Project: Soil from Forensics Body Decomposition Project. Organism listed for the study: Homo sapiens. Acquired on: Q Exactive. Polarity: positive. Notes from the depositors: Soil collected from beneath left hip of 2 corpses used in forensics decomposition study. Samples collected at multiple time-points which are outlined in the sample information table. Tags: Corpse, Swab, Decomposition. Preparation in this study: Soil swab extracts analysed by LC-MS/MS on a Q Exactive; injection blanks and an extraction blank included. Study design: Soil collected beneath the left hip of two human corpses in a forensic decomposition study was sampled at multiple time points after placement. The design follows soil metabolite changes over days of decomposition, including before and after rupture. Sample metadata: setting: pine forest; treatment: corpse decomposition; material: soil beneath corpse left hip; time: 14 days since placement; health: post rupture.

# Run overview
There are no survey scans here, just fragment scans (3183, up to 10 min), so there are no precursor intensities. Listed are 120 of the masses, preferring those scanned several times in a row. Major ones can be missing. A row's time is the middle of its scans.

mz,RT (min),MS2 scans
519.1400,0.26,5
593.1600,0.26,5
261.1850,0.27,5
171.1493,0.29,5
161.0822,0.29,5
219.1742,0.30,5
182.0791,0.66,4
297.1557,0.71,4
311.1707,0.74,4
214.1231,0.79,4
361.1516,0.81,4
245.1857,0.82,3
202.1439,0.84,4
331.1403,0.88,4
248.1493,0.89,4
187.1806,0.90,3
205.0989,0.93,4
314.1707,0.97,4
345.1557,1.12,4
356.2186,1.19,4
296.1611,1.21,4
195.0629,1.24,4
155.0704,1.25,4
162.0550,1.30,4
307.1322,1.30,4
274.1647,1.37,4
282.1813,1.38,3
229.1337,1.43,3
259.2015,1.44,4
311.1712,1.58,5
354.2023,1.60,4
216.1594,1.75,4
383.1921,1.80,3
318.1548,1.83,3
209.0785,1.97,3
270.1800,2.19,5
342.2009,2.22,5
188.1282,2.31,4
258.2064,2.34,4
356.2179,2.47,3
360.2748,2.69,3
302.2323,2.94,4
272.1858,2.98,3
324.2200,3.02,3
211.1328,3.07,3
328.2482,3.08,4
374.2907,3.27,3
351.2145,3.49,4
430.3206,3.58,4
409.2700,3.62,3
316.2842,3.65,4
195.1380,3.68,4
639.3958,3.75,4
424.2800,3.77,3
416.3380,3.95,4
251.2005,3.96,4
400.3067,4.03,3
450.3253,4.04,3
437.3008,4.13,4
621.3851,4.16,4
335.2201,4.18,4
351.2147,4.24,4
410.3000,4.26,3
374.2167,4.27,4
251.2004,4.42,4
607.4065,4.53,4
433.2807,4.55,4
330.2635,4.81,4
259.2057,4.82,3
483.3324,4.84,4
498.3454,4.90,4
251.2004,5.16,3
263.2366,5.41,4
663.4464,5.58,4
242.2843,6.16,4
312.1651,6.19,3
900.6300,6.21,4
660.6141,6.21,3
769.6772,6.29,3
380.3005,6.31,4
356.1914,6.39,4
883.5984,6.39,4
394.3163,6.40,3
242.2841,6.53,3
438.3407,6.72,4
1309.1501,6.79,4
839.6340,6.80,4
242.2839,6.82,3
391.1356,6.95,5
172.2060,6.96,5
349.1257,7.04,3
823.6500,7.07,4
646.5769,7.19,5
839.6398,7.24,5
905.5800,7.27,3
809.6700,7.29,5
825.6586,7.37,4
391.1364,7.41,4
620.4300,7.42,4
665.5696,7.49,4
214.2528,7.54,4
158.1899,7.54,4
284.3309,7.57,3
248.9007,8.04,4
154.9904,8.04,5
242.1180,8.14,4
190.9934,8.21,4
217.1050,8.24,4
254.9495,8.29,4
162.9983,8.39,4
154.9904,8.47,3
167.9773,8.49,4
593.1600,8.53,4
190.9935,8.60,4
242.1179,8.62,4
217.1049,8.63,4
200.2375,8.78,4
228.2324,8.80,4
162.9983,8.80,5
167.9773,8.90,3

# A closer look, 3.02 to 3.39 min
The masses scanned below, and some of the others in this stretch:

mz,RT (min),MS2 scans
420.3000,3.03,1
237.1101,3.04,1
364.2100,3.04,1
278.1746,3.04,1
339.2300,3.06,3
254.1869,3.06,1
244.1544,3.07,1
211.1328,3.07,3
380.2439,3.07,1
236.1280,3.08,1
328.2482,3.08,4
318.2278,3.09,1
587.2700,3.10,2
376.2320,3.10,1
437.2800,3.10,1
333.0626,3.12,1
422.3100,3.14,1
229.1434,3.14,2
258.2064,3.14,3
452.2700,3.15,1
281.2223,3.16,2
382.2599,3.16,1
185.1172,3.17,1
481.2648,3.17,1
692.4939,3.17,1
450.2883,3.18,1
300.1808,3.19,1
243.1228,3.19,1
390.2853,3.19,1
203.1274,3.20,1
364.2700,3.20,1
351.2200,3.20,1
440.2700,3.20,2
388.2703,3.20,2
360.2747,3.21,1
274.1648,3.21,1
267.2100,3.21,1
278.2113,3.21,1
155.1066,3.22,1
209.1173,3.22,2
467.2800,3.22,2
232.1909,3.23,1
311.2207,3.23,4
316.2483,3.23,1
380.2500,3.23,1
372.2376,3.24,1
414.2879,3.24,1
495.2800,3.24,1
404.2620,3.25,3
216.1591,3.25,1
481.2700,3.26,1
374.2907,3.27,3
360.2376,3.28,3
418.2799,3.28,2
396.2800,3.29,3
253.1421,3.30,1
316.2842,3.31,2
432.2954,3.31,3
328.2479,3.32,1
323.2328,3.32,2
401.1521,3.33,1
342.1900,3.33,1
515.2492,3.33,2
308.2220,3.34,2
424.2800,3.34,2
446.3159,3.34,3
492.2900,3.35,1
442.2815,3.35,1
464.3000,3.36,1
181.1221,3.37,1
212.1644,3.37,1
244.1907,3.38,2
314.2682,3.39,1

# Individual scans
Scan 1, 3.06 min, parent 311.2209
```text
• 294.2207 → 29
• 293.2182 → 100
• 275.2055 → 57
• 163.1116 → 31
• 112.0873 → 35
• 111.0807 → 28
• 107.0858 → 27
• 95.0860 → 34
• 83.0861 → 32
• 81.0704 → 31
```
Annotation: Composition C18H31O4+; not identified further. Likely class: Fatty Acyls.
Peaks: m/z 81.0704 C6H9+ | m/z 83.0861 C6H11+ | m/z 95.0860 C7H11+ | m/z 107.0858 C8H11+ | m/z 111.0807 C7H11O+ | m/z 163.1116 C11H15O+ loss of C7H16O3

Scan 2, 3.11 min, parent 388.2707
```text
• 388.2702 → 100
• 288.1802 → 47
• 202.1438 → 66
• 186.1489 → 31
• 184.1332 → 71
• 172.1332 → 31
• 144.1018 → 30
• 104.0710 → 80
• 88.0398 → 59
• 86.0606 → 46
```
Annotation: Ion formula probably C20H38NO6+. A better scan would help confirm this.
Peaks: m/z 86.0606 C4H8NO+ | m/z 88.0398 C3H6NO2+ | m/z 104.0710 C4H10NO2+ | m/z 144.1018 C7H14NO2+ | m/z 172.1332 C9H18NO2+ | m/z 184.1332 C10H18NO2+ | m/z 186.1489 C10H20NO2+ | m/z 202.1438 C10H20NO3+ loss of C10H18O3 | m/z 288.1802 C14H26NO5+ loss of C6H12O | m/z 388.2702 C20H38NO6+ (precursor)

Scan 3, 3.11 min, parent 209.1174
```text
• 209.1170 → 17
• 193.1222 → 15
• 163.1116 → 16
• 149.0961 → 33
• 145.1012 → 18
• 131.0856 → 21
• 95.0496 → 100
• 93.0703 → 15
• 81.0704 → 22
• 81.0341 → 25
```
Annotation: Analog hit: FA 18:3;O2 | [M+H-H2O]+ | delta -84.0939 | -C6H12. Ion formula C12H17O3+. The link is tentative.
Peaks: m/z 81.0341 C5H5O+ loss of C7H12O2 | m/z 81.0704 C6H9+ loss of C6H8O3 | m/z 93.0703 C7H9+ loss of C5H8O3 | m/z 95.0496 C6H7O+ loss of C6H10O2 | m/z 131.0856 C10H11+ loss of C2H6O3 | m/z 145.1012 C11H13+ loss of CH2O2 + H2O | m/z 149.0961 C10H13O+ loss of C2H4O2 | m/z 163.1116 C11H15O+ loss of CH2O2 | m/z 209.1170 C12H17O3+ (precursor)

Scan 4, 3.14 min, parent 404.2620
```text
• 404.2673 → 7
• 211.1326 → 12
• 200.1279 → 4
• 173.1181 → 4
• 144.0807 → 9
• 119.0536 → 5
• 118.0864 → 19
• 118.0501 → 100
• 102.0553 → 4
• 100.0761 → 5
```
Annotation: By mass alone: 144.0807 C10H10N+, 118.0864 C5H12NO2+, 118.0501 C4H8NO3+, 100.0761 C5H10NO+. Formula candidates: C18H39NNaO7+, score 0.19. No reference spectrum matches.

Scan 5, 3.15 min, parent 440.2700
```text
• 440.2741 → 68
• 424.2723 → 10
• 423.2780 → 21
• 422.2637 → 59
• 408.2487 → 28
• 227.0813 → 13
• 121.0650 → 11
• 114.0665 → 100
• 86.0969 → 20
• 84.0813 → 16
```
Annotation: By mass alone: 121.0650 C8H9O+, 114.0665 C4H8N3O+, 86.0969 C5H12N+, 84.0813 C5H10N+. Formula: undetermined. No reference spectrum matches.

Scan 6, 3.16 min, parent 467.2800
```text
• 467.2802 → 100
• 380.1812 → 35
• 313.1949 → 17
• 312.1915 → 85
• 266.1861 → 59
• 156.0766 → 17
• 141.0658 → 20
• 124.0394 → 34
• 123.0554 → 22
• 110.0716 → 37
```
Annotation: By mass alone: 156.0766 C6H10N3O2+, 141.0658 C6H9N2O2+, 124.0394 C6H6NO2+, 123.0554 C6H7N2O+, 110.0716 C5H8N3+. Formula: undetermined. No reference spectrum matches.

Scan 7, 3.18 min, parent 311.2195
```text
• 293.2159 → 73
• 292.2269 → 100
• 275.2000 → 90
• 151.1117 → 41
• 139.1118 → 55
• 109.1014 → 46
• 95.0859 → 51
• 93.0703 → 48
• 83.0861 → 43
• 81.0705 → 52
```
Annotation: Neutral losses: 2 H2O to 275.2000. By mass alone: 109.1014 C8H13+, 95.0859 C7H11+, 93.0703 C7H9+, 83.0861 C6H11+, 81.0705 C6H9+. Formula: undetermined. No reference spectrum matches.

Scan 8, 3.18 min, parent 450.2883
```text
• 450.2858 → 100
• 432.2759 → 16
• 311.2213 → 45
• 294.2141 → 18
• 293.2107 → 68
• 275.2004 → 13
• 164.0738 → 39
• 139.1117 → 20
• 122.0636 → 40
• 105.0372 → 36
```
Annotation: Formula candidates: C22H44NO6S+, score 0.54. If right, neutral C22H43NO6S, [M+H]+. Assuming C22H44NO6S+: assigned ions: 311.2213 C18H31O4+, 164.0738 C6H14NO2S+, 139.1117 C9H15O+, 122.0636 C4H12NOS+, 105.0372 C4H9OS+. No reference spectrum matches.

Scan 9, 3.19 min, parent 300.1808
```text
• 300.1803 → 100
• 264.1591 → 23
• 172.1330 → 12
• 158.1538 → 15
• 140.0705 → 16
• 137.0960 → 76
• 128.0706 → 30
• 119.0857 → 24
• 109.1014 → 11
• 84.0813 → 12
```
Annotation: Composition C15H26NO5+; not identified further.
Peaks: m/z 84.0813 C5H10N+ | m/z 109.1014 C8H13+ loss of C7H13NO5 | m/z 119.0857 C9H11+ loss of C6H15NO5 | m/z 128.0706 C6H10NO2+ loss of C9H16O3 | m/z 137.0960 C9H13O+ loss of C6H13NO4 | m/z 140.0705 C7H10NO2+ loss of C8H16O3 | m/z 158.1538 C9H20NO+ loss of C6H6O4 | m/z 172.1330 C9H18NO2+ loss of C6H8O3 | m/z 264.1591 C15H22NO3+ loss of 2 H2O | m/z 300.1803 C15H26NO5+ (precursor)

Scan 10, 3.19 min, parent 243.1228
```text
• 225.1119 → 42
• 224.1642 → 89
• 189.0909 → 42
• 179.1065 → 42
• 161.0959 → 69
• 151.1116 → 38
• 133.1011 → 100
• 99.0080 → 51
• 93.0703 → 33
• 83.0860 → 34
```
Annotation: Neutral losses: H2O to 225.1119, 3 H2O to 189.0909, CH2O2 + H2O to 179.1065. By mass alone: 99.0080 C4H3O3+, 93.0703 C7H9+, 83.0860 C6H11+. Formula: undetermined. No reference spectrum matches.

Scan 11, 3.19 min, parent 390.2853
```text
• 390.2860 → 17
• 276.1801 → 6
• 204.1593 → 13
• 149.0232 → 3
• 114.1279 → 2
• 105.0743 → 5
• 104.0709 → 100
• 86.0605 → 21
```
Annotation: Formula candidates: C20H40NO6+, score 0.88. Assuming C20H40NO6+: fragments: 276.1801 C13H26NO5+, 204.1593 C10H22NO3+, 104.0709 C4H10NO2+, 86.0605 C4H8NO+. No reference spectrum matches.

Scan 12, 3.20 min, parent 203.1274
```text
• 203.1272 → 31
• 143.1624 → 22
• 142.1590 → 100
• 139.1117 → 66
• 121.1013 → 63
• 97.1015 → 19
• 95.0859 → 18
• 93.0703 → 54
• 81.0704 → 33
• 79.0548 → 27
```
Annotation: C10H19O4+; most likely C10H18O4 as [M+H]+. No structure assigned.
Peaks: m/z 79.0548 C6H7+ | m/z 81.0704 C6H9+ loss of C4H10O4 | m/z 93.0703 C7H9+ | m/z 95.0859 C7H11+ loss of C3H8O4 | m/z 97.1015 C7H13+ loss of C3H6O4 | m/z 139.1117 C9H15O+ loss of CH2O2 + H2O | m/z 203.1272 C10H19O4+ (precursor)
Ranked candidates for C10H18O4 [M+H]+: Sebacic acid, O=C(O)CCCCCCCCC(=O)O (0.37) | not listed (0.63)

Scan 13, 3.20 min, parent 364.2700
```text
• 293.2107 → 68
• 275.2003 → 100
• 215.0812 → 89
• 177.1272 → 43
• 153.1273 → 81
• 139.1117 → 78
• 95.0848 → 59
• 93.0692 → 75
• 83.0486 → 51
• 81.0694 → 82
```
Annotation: A weak lead: FA 18:1;O4, C18H34O6, [M+NH4]+.
Peaks: m/z 81.0694 C6H9+ | m/z 83.0486 C5H7O+ | m/z 93.0692 C7H9+ | m/z 95.0848 C7H11+ | m/z 139.1117 C9H15O+ | m/z 153.1273 C10H17O+ | m/z 177.1272 C12H17O+ | m/z 275.2003 C18H27O2+ | m/z 293.2107 C18H29O3+

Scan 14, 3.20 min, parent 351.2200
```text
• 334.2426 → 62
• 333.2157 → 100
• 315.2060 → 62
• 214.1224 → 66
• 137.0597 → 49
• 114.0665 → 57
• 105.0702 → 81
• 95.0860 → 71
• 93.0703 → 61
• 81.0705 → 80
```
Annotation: By mass alone: 114.0665 C4H8N3O+, 105.0702 C8H9+, 95.0860 C7H11+, 93.0703 C7H9+, 81.0705 C6H9+. Formula: undetermined. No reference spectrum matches.

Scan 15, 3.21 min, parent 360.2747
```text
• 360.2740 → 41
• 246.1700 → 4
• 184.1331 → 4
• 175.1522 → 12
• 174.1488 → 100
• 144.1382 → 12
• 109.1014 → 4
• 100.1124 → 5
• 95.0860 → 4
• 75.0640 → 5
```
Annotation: Formula candidates: C19H38NO5+, score 0.74. Assuming C19H38NO5+: peaks explained: 246.1700 C12H24NO4+, 184.1331 C10H18NO2+, 174.1488 C9H20NO2+, 144.1382 C8H18NO+, 109.1014 C8H13+, 100.1124 C6H14N+, 95.0860 C7H11+. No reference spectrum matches.

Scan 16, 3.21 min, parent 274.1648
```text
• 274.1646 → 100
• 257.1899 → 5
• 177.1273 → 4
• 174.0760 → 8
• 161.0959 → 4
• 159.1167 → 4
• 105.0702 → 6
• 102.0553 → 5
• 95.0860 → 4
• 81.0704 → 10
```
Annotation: Ion formula probably C13H24NO5+. This spectrum alone may not be enough to confirm it.
Peaks: m/z 81.0704 C6H9+ loss of C7H15NO5 | m/z 95.0860 C7H11+ loss of C6H13NO5 | m/z 105.0702 C8H9+ | m/z 159.1167 C12H15+ | m/z 161.0959 C11H13O+ | m/z 174.0760 C7H12NO4+ loss of C6H12O | m/z 177.1273 C12H17O+ | m/z 274.1646 C13H24NO5+ (precursor)

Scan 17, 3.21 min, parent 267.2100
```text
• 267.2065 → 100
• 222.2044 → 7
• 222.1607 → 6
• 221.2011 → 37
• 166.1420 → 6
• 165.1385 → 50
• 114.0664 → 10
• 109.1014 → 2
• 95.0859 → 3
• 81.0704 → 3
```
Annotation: By mass alone: 95.0859 C7H11+, 81.0704 C6H9+. Formula: undetermined. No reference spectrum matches.

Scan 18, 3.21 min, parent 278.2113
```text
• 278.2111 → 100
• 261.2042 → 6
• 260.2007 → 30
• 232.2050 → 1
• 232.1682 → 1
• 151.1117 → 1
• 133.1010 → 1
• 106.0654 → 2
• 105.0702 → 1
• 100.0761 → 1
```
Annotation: C17H28NO2+; most likely C17H27NO2 as [M+H]+. No structure assigned.
Peaks: m/z 106.0654 C7H8N+ loss of C10H20O2 | m/z 260.2007 C17H26NO+ loss of H2O | m/z 278.2111 C17H28NO2+ (precursor)

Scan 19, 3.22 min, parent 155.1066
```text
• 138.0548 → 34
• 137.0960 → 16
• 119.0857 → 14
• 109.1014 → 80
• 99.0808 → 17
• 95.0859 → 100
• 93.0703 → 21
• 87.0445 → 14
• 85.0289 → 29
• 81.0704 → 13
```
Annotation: Composition C9H15O2+; not identified further.
Peaks: m/z 81.0704 C6H9+ loss of C3H6O2 | m/z 85.0289 C4H5O2+ loss of C5H10 | m/z 87.0445 C4H7O2+ loss of C5H8 | m/z 93.0703 C7H9+ loss of C2H6O2 | m/z 95.0859 C7H11+ loss of C2H4O2 | m/z 99.0808 C6H11O+ loss of C3H4O | m/z 109.1014 C8H13+ loss of CH2O2 | m/z 119.0857 C9H11+ loss of 2 H2O | m/z 137.0960 C9H13O+ loss of H2O

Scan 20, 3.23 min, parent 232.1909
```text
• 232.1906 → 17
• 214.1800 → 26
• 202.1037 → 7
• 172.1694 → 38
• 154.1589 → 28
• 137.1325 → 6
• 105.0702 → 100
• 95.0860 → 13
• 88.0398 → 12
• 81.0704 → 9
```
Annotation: C12H26NO3+; most likely C12H25NO3 as [M+H]+. No structure assigned.
Peaks: m/z 81.0704 C6H9+ | m/z 88.0398 C3H6NO2+ loss of C9H20O | m/z 95.0860 C7H11+ | m/z 105.0702 C8H9+ | m/z 137.1325 C10H17+ | m/z 154.1589 C10H20N+ loss of C2H6O3 | m/z 172.1694 C10H22NO+ loss of C2H4O2 | m/z 214.1800 C12H24NO2+ loss of H2O | m/z 232.1906 C12H26NO3+ (precursor)
Ranked candidates for C12H25NO3 [M+H]+: CCCCCCCCC(O)C(N)CC(=O)O (in silico) (0.08) | 12-amino-3-hydroxydodecanoic acid, NCCCCCCCCCC(O)CC(=O)O (0.03) | not listed (0.89)

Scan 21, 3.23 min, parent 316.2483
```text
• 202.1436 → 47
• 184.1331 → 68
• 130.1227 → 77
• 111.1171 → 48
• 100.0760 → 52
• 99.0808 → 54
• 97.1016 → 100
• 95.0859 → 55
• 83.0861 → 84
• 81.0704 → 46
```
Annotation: Composition C17H34NO4+; not identified further.
Peaks: m/z 81.0704 C6H9+ | m/z 83.0861 C6H11+ | m/z 95.0859 C7H11+ | m/z 97.1016 C7H13+ | m/z 99.0808 C6H11O+ | m/z 111.1171 C8H15+ | m/z 184.1331 C10H18NO2+ loss of C7H16O2 | m/z 202.1436 C10H20NO3+ loss of C7H14O

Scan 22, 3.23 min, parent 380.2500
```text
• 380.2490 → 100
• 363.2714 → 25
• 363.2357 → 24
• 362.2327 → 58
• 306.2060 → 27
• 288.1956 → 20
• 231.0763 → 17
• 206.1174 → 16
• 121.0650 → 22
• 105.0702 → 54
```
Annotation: By mass alone: 121.0650 C8H9O+, 105.0702 C8H9+. Formula: undetermined. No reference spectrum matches.

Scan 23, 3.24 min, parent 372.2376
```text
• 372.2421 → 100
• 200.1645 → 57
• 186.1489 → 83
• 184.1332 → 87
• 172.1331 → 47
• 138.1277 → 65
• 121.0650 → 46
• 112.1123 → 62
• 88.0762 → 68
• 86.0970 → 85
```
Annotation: Formula candidates: C19H34NO6+, score 0.72. Assuming C19H34NO6+: assigned ions: 200.1645 C11H22NO2+, 186.1489 C10H20NO2+, 184.1332 C10H18NO2+, 172.1331 C9H18NO2+, 121.0650 C8H9O+. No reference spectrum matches.

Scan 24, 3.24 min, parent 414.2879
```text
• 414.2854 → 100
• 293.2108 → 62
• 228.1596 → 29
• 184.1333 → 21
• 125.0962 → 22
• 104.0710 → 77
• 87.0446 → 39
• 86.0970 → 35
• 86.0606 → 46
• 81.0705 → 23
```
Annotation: By mass alone: 104.0710 C4H10NO2+, 87.0446 C4H7O2+, 86.0970 C5H12N+, 86.0606 C4H8NO+, 81.0705 C6H9+. Formula: undetermined. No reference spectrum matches.

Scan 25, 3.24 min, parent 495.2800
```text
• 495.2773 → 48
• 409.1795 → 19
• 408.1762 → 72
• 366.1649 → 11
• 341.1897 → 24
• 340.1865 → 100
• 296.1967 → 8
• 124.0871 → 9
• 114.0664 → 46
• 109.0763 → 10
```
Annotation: By mass alone: 124.0871 C6H10N3+, 114.0664 C4H8N3O+, 109.0763 C6H9N2+. Formula: undetermined. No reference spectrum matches.

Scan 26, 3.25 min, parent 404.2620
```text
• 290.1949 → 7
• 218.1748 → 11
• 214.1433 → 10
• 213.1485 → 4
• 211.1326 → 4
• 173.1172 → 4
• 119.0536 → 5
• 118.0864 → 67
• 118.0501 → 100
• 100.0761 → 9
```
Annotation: By mass alone: 118.0864 C5H12NO2+, 118.0501 C4H8NO3+, 100.0761 C5H10NO+. Formula candidates: C18H39NNaO7+, score 0.17. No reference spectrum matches.

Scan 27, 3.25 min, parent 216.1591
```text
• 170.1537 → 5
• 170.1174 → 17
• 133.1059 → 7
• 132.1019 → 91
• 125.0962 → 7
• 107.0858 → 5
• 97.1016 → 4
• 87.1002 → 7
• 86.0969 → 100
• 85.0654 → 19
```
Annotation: Composition C11H22NO3+; not identified further. Likely class: Carboxylic acids and derivatives.
Peaks: m/z 85.0654 C5H9O+ loss of C6H13NO2 | m/z 86.0969 C5H12N+ loss of C6H10O3 | m/z 97.1016 C7H13+ loss of C4H9NO3 | m/z 107.0858 C8H11+ | m/z 132.1019 C6H14NO2+ loss of C5H8O | m/z 170.1174 C9H16NO2+ loss of C2H6O | m/z 170.1537 C10H20NO+ loss of CH2O2

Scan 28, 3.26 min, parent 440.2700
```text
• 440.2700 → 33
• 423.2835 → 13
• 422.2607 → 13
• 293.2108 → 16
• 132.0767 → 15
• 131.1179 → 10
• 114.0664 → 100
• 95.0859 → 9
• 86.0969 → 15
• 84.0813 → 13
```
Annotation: Neutral losses: H2O to 422.2607. By mass alone: 131.1179 C6H15N2O+, 114.0664 C4H8N3O+, 95.0859 C7H11+, 86.0969 C5H12N+, 84.0813 C5H10N+. Formula: undetermined. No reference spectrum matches.

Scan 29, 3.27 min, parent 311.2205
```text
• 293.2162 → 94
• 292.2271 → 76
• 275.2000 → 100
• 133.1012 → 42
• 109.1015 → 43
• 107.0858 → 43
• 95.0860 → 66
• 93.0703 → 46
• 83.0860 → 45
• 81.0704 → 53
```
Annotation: Composition C18H31O4+; not identified further. Likely class: Fatty Acyls.
Peaks: m/z 81.0704 C6H9+ | m/z 83.0860 C6H11+ | m/z 93.0703 C7H9+ | m/z 95.0860 C7H11+ | m/z 107.0858 C8H11+ | m/z 109.1015 C8H13+ | m/z 275.2000 C18H27O2+ loss of 2 H2O

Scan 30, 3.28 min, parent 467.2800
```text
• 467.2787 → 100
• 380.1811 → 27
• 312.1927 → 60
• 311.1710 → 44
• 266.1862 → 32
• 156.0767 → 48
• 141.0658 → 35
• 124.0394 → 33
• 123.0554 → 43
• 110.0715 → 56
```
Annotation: By mass alone: 156.0767 C6H10N3O2+, 141.0658 C6H9N2O2+, 124.0394 C6H6NO2+, 123.0554 C6H7N2O+, 110.0715 C5H8N3+. Formula: undetermined. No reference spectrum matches.

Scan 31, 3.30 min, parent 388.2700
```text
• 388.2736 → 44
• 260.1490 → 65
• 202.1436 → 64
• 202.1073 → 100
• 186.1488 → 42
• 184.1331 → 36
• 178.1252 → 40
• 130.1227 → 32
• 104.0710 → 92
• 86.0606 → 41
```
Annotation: Ion formula probably C20H38NO6+.
Peaks: m/z 86.0606 C4H8NO+ | m/z 104.0710 C4H10NO2+ | m/z 130.1227 C7H16NO+ | m/z 184.1331 C10H18NO2+ | m/z 186.1488 C10H20NO2+ | m/z 202.1073 C9H16NO4+ loss of C11H22O2 | m/z 202.1436 C10H20NO3+ loss of C10H18O3 | m/z 260.1490 C12H22NO5+ loss of C8H16O | m/z 388.2736 C20H38NO6+ (precursor)

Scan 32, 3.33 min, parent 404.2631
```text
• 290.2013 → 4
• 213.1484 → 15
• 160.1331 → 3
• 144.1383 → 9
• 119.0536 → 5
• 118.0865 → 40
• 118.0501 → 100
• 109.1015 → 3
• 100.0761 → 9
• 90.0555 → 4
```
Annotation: By mass alone: 144.1383 C8H18NO+, 118.0865 C5H12NO2+, 118.0501 C4H8NO3+, 100.0761 C5H10NO+. Formula candidates: C20H38NO7+, score 0.36. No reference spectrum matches.

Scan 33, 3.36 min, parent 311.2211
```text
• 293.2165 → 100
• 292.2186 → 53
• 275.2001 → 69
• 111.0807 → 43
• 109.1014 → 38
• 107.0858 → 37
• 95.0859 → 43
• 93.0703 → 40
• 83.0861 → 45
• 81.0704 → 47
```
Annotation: Composition C18H31O4+; not identified further.
Peaks: m/z 81.0704 C6H9+ | m/z 83.0861 C6H11+ | m/z 93.0703 C7H9+ | m/z 95.0859 C7H11+ | m/z 107.0858 C8H11+ | m/z 109.1014 C8H13+ | m/z 111.0807 C7H11O+ | m/z 275.2001 C18H27O2+ loss of 2 H2O

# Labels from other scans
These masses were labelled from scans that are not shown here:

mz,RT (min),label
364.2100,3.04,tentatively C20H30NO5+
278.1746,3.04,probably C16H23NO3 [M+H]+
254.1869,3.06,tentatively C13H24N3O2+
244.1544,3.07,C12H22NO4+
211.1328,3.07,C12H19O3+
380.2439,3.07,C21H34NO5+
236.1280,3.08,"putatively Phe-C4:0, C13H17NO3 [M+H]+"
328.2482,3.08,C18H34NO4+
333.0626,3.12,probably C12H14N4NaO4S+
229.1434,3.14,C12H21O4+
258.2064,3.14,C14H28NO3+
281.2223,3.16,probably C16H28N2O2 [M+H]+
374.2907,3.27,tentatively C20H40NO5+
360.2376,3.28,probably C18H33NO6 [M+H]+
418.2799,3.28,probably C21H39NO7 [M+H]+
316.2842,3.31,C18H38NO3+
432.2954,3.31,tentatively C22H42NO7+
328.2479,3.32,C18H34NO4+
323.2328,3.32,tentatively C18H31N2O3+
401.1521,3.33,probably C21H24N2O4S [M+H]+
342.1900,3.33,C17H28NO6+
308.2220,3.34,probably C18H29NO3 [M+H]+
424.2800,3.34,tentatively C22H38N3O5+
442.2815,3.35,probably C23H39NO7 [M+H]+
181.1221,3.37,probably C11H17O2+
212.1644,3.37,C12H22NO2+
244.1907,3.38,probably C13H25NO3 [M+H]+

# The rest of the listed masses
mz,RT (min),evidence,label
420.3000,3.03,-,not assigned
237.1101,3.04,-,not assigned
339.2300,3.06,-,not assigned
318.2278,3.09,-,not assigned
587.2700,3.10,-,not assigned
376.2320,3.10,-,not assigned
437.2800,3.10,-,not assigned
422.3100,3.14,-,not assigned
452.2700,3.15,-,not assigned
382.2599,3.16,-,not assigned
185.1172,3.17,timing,probably [M+H-H2O]+ of the molecule that gives 203.1274 (C10H18O4)
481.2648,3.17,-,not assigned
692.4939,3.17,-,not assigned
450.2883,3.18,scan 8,not assigned
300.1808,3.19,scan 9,C15H26NO5+
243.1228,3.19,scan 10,not assigned
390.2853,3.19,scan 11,not assigned
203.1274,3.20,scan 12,probably C10H18O4 [M+H]+
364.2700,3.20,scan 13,"tentatively FA 18:1;O4, C18H34O6 [M+NH4]+"
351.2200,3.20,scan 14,not assigned
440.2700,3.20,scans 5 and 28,not assigned
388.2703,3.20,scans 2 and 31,tentatively C20H38NO6+
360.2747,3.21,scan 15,not assigned
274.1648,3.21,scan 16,tentatively C13H24NO5+
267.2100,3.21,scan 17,not assigned
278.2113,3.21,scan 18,probably C17H27NO2 [M+H]+
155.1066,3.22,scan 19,C9H15O2+
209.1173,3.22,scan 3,C12H17O3+
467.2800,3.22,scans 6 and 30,not assigned
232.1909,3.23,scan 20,probably C12H25NO3 [M+H]+
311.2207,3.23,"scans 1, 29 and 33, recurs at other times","C18H31O4+ (perhaps background, or a peak's tail)"
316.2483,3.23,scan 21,C17H34NO4+
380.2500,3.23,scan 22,not assigned
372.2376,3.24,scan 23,not assigned
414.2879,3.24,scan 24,not assigned
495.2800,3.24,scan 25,not assigned
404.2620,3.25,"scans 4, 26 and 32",not assigned
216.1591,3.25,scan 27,C11H22NO3+
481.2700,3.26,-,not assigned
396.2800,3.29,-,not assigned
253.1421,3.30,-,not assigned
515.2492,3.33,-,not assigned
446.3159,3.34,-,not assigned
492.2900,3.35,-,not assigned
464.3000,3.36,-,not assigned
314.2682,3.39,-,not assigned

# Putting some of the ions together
- At 3.20 min, 2 masses probably come from one molecule, C10H18O4: 203.1274 [M+H]+ and 185.1172 [M+H-H2O]+.